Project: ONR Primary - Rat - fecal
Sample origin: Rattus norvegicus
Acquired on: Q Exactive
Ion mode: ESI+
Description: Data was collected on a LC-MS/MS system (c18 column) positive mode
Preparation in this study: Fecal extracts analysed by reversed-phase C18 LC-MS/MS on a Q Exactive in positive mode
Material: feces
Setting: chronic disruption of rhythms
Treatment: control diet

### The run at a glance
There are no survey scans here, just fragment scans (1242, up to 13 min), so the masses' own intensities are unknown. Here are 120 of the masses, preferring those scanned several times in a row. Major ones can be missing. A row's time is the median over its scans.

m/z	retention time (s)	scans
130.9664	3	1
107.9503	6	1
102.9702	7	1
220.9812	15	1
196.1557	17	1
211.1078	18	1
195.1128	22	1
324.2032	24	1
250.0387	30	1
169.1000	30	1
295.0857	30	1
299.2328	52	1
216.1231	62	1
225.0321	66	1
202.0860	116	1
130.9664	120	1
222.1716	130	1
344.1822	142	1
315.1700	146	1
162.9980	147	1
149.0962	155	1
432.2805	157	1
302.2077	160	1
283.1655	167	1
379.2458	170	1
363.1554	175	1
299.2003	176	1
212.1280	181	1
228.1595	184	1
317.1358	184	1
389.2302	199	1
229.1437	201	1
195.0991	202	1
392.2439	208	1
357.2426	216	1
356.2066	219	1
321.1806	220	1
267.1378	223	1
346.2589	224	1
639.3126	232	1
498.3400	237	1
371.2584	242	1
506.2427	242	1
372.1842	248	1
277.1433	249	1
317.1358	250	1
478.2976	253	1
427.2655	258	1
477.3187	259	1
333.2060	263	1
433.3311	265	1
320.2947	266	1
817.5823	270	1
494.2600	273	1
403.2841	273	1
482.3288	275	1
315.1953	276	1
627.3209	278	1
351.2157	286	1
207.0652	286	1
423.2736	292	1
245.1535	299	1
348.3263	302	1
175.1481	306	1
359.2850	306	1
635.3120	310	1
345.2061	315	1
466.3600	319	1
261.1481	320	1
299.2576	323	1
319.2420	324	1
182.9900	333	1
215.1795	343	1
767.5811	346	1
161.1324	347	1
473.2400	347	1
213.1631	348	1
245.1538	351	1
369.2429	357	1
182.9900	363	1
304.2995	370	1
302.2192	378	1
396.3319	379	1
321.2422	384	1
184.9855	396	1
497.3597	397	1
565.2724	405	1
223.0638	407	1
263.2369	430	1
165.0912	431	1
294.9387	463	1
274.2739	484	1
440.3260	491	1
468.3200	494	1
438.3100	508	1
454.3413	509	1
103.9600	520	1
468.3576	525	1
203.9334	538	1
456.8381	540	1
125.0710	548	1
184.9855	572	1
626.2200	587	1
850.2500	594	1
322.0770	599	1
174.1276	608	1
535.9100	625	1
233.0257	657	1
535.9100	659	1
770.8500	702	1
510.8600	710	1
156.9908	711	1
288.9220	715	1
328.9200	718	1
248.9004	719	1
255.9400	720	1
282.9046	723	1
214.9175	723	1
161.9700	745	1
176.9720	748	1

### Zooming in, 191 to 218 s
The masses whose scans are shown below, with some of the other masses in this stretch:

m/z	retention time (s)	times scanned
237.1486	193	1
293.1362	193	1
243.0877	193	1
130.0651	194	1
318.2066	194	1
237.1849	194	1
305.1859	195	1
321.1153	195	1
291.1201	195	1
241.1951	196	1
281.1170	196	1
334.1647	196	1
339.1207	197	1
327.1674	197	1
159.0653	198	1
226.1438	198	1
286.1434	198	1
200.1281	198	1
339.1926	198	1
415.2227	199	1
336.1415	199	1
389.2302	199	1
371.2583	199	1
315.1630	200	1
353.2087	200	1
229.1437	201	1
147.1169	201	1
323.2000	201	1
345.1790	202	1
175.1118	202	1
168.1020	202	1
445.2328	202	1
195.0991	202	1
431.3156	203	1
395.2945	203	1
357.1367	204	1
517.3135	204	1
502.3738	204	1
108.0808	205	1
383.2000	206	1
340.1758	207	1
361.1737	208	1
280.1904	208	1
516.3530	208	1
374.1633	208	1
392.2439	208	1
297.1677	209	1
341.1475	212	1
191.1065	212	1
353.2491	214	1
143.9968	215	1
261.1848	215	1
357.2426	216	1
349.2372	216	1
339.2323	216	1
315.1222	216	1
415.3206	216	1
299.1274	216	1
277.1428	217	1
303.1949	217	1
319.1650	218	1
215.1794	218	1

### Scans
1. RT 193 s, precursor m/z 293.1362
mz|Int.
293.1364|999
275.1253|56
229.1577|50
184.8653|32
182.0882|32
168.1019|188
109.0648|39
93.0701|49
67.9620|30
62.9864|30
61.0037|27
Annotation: Mass differences fit H2O to 275.1253. Fragments with one fitting formula: 93.0701 C7H9+. No formula scored well. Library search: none.

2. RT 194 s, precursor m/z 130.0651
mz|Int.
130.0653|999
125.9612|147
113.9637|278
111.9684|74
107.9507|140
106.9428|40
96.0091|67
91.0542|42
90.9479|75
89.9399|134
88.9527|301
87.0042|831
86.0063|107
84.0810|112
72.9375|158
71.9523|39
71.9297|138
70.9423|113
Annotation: Best ion formula, uncertain: C9H8N+. This spectrum alone may not be enough to confirm it. Much of the strong signal is not assigned to this ion.

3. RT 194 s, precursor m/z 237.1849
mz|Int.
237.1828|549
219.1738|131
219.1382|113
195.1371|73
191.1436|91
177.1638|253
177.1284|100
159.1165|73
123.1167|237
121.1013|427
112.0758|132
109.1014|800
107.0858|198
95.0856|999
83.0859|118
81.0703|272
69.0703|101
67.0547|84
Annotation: Mass differences fit H2O to 219.1738, C2H4O2 to 177.1638. Fragments with one fitting formula: 123.1167 C9H15+, 121.1013 C9H13+, 109.1014 C8H13+, 107.0858 C8H11+, 95.0856 C7H11+, 83.0859 C6H11+, 81.0703 C6H9+, 69.0703 C5H9+, 67.0547 C5H7+. No formula scored well. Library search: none.

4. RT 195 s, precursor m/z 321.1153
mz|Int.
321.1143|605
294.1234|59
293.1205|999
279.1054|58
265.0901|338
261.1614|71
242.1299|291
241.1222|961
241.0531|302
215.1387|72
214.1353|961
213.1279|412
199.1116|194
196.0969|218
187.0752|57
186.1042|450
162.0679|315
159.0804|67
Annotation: Mass differences fit CO to 293.1205. Ranked ion formulas (unconfirmed): C17H21O4S+ 0.85. Top candidate: [M+H]+ of C17H20O4S. If C17H21O4S+: peaks explained: 293.1205 C16H21O3S+, 279.1054 C15H19O3S+, 265.0901 C14H17O3S+, 241.1222 C16H17O2+, 241.0531 C11H13O4S+, 213.1279 C15H17O+, 199.1116 C14H15O+, 187.0752 C12H11O2+, 159.0804 C11H11O+. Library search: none.

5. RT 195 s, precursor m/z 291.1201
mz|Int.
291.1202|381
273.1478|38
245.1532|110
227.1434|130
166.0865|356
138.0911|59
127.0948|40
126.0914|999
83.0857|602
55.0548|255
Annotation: The ion is C14H20NaO5+. This scan alone may not settle the call. Much of the strong signal is not assigned to this ion.

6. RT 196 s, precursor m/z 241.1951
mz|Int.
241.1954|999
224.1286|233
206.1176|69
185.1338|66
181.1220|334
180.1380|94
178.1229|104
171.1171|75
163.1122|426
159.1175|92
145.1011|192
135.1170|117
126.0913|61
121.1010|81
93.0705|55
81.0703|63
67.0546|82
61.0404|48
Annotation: Best ion formula, uncertain: C18H25+. This spectrum alone may not be enough to confirm it.

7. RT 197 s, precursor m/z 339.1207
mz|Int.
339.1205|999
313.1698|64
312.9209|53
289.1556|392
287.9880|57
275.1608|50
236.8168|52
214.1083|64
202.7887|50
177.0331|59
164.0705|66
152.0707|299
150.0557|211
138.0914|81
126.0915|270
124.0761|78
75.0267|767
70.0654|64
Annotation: Fragments with one fitting formula: 152.0707 C8H10NO2+, 138.0914 C8H12NO+, 126.0915 C7H12NO+, 124.0761 C7H10NO+, 70.0654 C4H8N+. No formula scored well. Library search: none.

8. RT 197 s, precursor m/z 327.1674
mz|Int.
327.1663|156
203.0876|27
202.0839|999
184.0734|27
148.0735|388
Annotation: Best ion formula, uncertain: C17H24N2NaO3+.
Fragment ions: 148.0735 C7H11NNaO+; 202.0839 C10H13NNaO2+; 327.1663 C17H24N2NaO3+ precursor

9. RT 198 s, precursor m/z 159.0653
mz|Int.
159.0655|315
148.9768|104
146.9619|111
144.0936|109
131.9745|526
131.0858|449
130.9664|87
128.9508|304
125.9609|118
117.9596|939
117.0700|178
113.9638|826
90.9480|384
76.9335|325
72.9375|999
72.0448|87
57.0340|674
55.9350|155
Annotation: Best ion formula, uncertain: C7H11O4+. This scan alone may not settle the call. Much of the strong signal is not assigned to this ion.

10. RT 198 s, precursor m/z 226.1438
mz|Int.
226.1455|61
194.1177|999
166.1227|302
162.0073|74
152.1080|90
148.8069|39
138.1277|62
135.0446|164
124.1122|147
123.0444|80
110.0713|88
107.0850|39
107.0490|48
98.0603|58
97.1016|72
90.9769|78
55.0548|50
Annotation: Ion C12H20NO3+, likely [M+H]+ of C12H19NO3; structure open.
Fragment ions: 55.0548 C4H7+; 97.1016 C7H13+; 98.0603 C5H8NO+; 107.0490 C7H7O+; 123.0444 C7H7O2+; 124.1122 C8H14N+; 138.1277 C9H16N+ (loss of C3H4O3); 152.1080 C9H14NO+ (loss of C3H6O2); 166.1227 C10H16NO+ (loss of C2H4O2); 194.1177 C11H16NO2+ (loss of CH4O); 226.1455 C12H20NO3+ precursor

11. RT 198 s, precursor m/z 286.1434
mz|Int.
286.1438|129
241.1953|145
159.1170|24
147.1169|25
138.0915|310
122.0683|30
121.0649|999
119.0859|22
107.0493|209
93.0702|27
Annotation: [M+H]+ of C17H19NO3, probably 3-(4-hydroxyphenyl)-N-[2-(4-hydroxyphenyl)ethyl]propanamide, O=C(CCc1ccc(O)cc1)NCCc1ccc(O)cc1.
Fragment ions: 107.0493 C7H7O+ hydroxybenzyl; 121.0649 C8H9O+; 138.0915 C8H12NO+; 286.1438 C17H20NO3+ precursor
Structure candidates for C17H19NO3 [M+H]+, most likely first: 3-(4-hydroxyphenyl)-N-[2-(4-hydroxyphenyl)ethyl]propanamide, O=C(CCc1ccc(O)cc1)NCCc1ccc(O)cc1, p=72%; not listed, p=28%

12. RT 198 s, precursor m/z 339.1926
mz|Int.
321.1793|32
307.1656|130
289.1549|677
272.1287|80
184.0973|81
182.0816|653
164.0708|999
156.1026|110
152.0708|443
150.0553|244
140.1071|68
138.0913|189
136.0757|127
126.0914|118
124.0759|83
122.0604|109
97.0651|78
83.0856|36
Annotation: The ion is C20H28NaO3+. This ion alone may not settle the call. Much of the strong signal is not assigned to this ion.

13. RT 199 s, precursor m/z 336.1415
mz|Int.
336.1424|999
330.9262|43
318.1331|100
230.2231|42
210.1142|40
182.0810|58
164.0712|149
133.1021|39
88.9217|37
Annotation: Ion C15H23NNaO6+, likely [M+Na]+ of C15H23NO6; structure open. This scan alone may not settle the call.
Fragment ions: 133.1021 C10H13+; 164.0712 C9H10NO2+; 182.0810 C9H12NO3+; 318.1331 C15H21NNaO5+ (loss of H2O); 336.1424 C15H23NNaO6+ precursor

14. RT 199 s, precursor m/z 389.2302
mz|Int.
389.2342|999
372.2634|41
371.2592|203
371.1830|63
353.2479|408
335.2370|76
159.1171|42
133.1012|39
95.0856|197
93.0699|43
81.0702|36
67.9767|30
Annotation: Fragments with one fitting formula: 159.1171 C12H15+, 133.1012 C10H13+, 95.0856 C7H11+, 93.0699 C7H9+, 81.0702 C6H9+. No formula scored well. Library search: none.

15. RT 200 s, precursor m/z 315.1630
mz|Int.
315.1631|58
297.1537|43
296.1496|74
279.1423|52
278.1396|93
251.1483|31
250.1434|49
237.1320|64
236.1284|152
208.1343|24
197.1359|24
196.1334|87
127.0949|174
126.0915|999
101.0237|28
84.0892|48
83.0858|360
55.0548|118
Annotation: Best ion formula, uncertain: C15H24NO6+. The selected precursor is its M+1 isotope peak.

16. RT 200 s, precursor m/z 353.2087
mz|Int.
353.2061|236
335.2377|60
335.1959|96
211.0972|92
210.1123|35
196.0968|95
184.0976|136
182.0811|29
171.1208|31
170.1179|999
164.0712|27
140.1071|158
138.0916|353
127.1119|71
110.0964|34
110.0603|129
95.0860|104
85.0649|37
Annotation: Ranked ion formulas (unconfirmed): C18H29N2O5+ 0.53. If C18H29N2O5+: fragment formulas: 335.1959 C18H27N2O4+, 211.0972 C11H15O4+, 196.0968 C10H14NO3+, 184.0976 C9H14NO3+, 170.1179 C9H16NO2+, 140.1071 C8H14NO+, 138.0916 C8H12NO+, 127.1119 C8H15O+, 110.0603 C6H8NO+, 95.0860 C7H11+. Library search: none.

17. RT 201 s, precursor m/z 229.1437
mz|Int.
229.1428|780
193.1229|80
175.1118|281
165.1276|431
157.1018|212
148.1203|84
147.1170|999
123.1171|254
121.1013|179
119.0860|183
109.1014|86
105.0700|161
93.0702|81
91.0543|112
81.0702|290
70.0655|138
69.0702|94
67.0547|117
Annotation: Mass differences fit 3 H2O to 175.1118, CH2O2 + H2O to 165.1276. Fragments with one fitting formula: 165.1276 C11H17O+, 123.1171 C9H15+, 121.1013 C9H13+, 109.1014 C8H13+, 93.0702 C7H9+, 81.0702 C6H9+, 70.0655 C4H8N+, 69.0702 C5H9+, 67.0547 C5H7+. No formula scored well. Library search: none.

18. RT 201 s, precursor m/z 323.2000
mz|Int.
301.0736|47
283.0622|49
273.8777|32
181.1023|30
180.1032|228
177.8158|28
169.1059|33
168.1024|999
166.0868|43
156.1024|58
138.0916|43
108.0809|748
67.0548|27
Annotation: Fragments with one fitting formula: 108.0809 C7H10N+. No formula scored well. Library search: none.

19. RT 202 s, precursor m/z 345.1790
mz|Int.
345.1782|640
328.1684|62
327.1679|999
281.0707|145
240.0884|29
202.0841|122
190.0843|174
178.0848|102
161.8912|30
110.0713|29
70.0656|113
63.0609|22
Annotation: Mass differences fit H2O to 327.1679. Fragments with one fitting formula: 70.0656 C4H8N+. No formula scored well. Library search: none.

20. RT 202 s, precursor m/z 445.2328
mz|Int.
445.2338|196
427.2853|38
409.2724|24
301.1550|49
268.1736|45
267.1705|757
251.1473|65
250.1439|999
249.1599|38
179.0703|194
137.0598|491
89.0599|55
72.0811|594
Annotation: Tentatively JBIR-94, COc1cc(CCC(=O)NCCCCNC(=O)CCc2ccc(O)c(OC)c2)ccc1O (C24H32N2O6, [M+H]+).
Fragment ions: 72.0811 C4H10N+; 137.0598 C8H9O2+; 179.0703 C10H11O3+; 250.1439 C14H20NO3+; 267.1705 C14H23N2O3+; 301.1550 C17H21N2O3+; 445.2338 C24H33N2O6+ precursor
Structure candidates for C24H32N2O6 [M+H]+, most likely first: JBIR-94, COc1cc(CCC(=O)NCCCCNC(=O)CCc2ccc(O)c(OC)c2)ccc1O, p=70%; not listed, p=30%

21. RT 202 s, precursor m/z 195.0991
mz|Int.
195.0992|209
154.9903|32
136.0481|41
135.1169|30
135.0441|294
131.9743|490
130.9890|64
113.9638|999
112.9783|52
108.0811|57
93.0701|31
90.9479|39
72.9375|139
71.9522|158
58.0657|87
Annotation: Fragments with one fitting formula: 58.0657 C3H8N+. No formula scored well. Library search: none.

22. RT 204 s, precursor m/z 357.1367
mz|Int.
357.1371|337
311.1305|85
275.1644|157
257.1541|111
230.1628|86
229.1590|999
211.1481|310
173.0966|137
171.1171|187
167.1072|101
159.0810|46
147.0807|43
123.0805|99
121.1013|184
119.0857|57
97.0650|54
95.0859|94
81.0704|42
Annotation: Ion C17H25O6S+, likely [M+H]+ of C17H24O6S; structure open.
Fragment ions: 81.0704 C6H9+; 95.0859 C7H11+; 97.0650 C6H9O+; 119.0857 C9H11+; 121.1013 C9H13+; 123.0805 C8H11O+; 147.0807 C10H11O+; 159.0810 C11H11O+; 167.1072 C10H15O2+; 171.1171 C13H15+; 173.0966 C12H13O+; 211.1481 C16H19+; 229.1590 C16H21O+; 257.1541 C17H21O2+; 275.1644 C17H23O3+ (loss of H2O3S); 311.1305 C16H23O4S+ (loss of CH2O2); 357.1371 C17H25O6S+ precursor

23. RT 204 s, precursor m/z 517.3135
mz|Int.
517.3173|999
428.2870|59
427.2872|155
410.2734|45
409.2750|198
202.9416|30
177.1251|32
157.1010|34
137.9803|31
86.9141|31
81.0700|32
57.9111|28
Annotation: Best ion formula, uncertain: C28H46NaO7+. This scan alone may not settle the call.

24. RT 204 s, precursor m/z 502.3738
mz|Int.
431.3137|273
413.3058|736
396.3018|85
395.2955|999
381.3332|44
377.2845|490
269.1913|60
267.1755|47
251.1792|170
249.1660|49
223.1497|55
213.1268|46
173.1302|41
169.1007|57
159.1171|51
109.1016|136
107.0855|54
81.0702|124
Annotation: Ion C27H52NO7+, likely [M+NH4]+ of C27H48O7; structure open. Much of the strong signal is not assigned to this ion.

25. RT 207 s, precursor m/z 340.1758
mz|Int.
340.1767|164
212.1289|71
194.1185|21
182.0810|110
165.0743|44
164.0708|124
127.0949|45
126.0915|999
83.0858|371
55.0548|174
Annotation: Best ion formula, uncertain: C17H26NO6+. This scan alone may not settle the call.
Fragment ions: 55.0548 C4H7+; 83.0858 C6H11+; 126.0915 C7H12NO+; 164.0708 C9H10NO2+; 182.0810 C9H12NO3+; 212.1289 C11H18NO3+; 340.1767 C17H26NO6+ precursor

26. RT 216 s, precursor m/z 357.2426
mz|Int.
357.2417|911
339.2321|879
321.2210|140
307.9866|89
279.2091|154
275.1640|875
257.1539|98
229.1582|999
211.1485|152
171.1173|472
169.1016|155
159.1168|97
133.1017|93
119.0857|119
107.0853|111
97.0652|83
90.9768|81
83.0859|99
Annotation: The ion is C23H33O3+.
Fragment ions: 83.0859 C6H11+; 97.0652 C6H9O+; 107.0853 C8H11+; 119.0857 C9H11+; 133.1017 C10H13+; 159.1168 C12H15+; 169.1016 C13H13+; 171.1173 C13H15+; 211.1485 C16H19+; 229.1582 C16H21O+; 257.1539 C17H21O2+; 275.1640 C17H23O3+ (loss of C6H10); 321.2210 C23H29O+ (loss of 2 H2O); 339.2321 C23H31O2+ (loss of H2O); 357.2417 C23H33O3+ precursor

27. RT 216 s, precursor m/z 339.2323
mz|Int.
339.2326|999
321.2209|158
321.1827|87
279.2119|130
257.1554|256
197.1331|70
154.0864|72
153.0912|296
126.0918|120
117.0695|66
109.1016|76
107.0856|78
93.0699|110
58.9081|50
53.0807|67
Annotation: Best ion formula, uncertain: C23H31O2+.
Fragment ions: 93.0699 C7H9+; 107.0856 C8H11+; 109.1016 C8H13+; 117.0695 C9H9+; 153.0912 C9H13O2+; 197.1331 C15H17+; 279.2119 C21H27+ (loss of C2H4O2); 321.2209 C23H29O+ (loss of H2O); 339.2326 C23H31O2+ precursor
Structure candidates, most likely first: CC1CC2=C(CCC(=O)C2)C2CCC3(C)C(C4CC4C34C=CCO4)C12 as [M+H]+, p=8%; C=C1C=C2CCC3C(=CCC4(C)C3CCC43CCC(=O)O3)C2(C)CC1 as [M+H]+, p=5%; Quinestradol, CC12CCC3c4ccc(OC5CCCC5)cc4CCC3C1CC(O)C2O as [M+H-H2O]+, p=3%; not listed, p=84%

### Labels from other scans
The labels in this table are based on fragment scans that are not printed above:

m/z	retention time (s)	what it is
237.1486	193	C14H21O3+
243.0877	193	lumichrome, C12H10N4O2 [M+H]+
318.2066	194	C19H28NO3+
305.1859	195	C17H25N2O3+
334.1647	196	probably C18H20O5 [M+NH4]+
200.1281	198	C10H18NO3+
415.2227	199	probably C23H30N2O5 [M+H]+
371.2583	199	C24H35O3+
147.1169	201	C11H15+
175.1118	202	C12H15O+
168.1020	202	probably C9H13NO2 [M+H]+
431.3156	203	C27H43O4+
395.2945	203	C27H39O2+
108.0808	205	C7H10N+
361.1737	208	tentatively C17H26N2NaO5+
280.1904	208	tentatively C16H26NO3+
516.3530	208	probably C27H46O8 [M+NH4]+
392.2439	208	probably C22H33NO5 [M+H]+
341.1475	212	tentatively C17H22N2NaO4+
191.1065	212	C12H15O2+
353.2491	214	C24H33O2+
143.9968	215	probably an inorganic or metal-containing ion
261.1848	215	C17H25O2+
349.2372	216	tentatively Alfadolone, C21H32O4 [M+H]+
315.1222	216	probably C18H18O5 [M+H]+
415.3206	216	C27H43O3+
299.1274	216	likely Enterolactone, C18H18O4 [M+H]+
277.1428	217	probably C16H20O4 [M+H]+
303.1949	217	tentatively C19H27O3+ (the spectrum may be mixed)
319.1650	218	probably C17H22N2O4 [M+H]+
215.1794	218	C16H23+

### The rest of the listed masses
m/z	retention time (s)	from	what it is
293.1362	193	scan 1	unlabelled
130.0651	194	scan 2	tentatively C9H8N+ (the spectrum may be mixed)
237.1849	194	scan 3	unlabelled
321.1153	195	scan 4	unlabelled
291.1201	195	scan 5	probably C14H20NaO5+ (the spectrum may be mixed)
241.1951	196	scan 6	tentatively C18H25+
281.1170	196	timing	probably [M+H-2H2O]+ of the molecule that gives 334.1647 (C18H20O5)
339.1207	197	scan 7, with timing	probably [M+Na]+ of the molecule that gives 334.1647 (C18H20O5)
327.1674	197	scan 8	tentatively C17H24N2NaO3+
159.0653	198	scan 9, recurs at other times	tentatively C7H11O4+ (the spectrum may be mixed) (perhaps background, or a peak's tail)
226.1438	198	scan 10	probably C12H19NO3 [M+H]+
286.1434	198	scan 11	likely 3-(4-hydroxyphenyl)-N-[2-(4-hydroxyphenyl)ethyl]propanamide, C17H19NO3 [M+H]+
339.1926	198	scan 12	probably C20H28NaO3+ (the spectrum may be mixed)
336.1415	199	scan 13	probably C15H23NO6 [M+Na]+
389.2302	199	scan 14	unlabelled
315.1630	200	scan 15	perhaps an isotope peak of C15H24NO6+
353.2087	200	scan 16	unlabelled
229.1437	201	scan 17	unlabelled
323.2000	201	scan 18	unlabelled
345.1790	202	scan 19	unlabelled
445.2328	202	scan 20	tentatively JBIR-94, C24H32N2O6 [M+H]+
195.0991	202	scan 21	unlabelled
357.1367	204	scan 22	probably C17H24O6S [M+H]+
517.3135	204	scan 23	tentatively C28H46NaO7+
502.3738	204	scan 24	probably C27H48O7 [M+NH4]+ (the spectrum may be mixed)
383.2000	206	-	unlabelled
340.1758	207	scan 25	tentatively C17H26NO6+
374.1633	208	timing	probably [M+NH4]+ of the molecule that gives 357.1367 (C17H24O6S)
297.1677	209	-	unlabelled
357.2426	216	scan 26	C23H33O3+
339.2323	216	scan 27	tentatively C23H31O2+

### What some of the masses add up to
- At 196 s, 3 masses probably come from one molecule, C18H20O5: 334.1647 [M+NH4]+, 339.1207 [M+Na]+ and 281.1170 [M+H-2H2O]+.
- At 204 s, 2 masses probably come from one molecule, C17H24O6S: 357.1367 [M+H]+ and 374.1633 [M+NH4]+.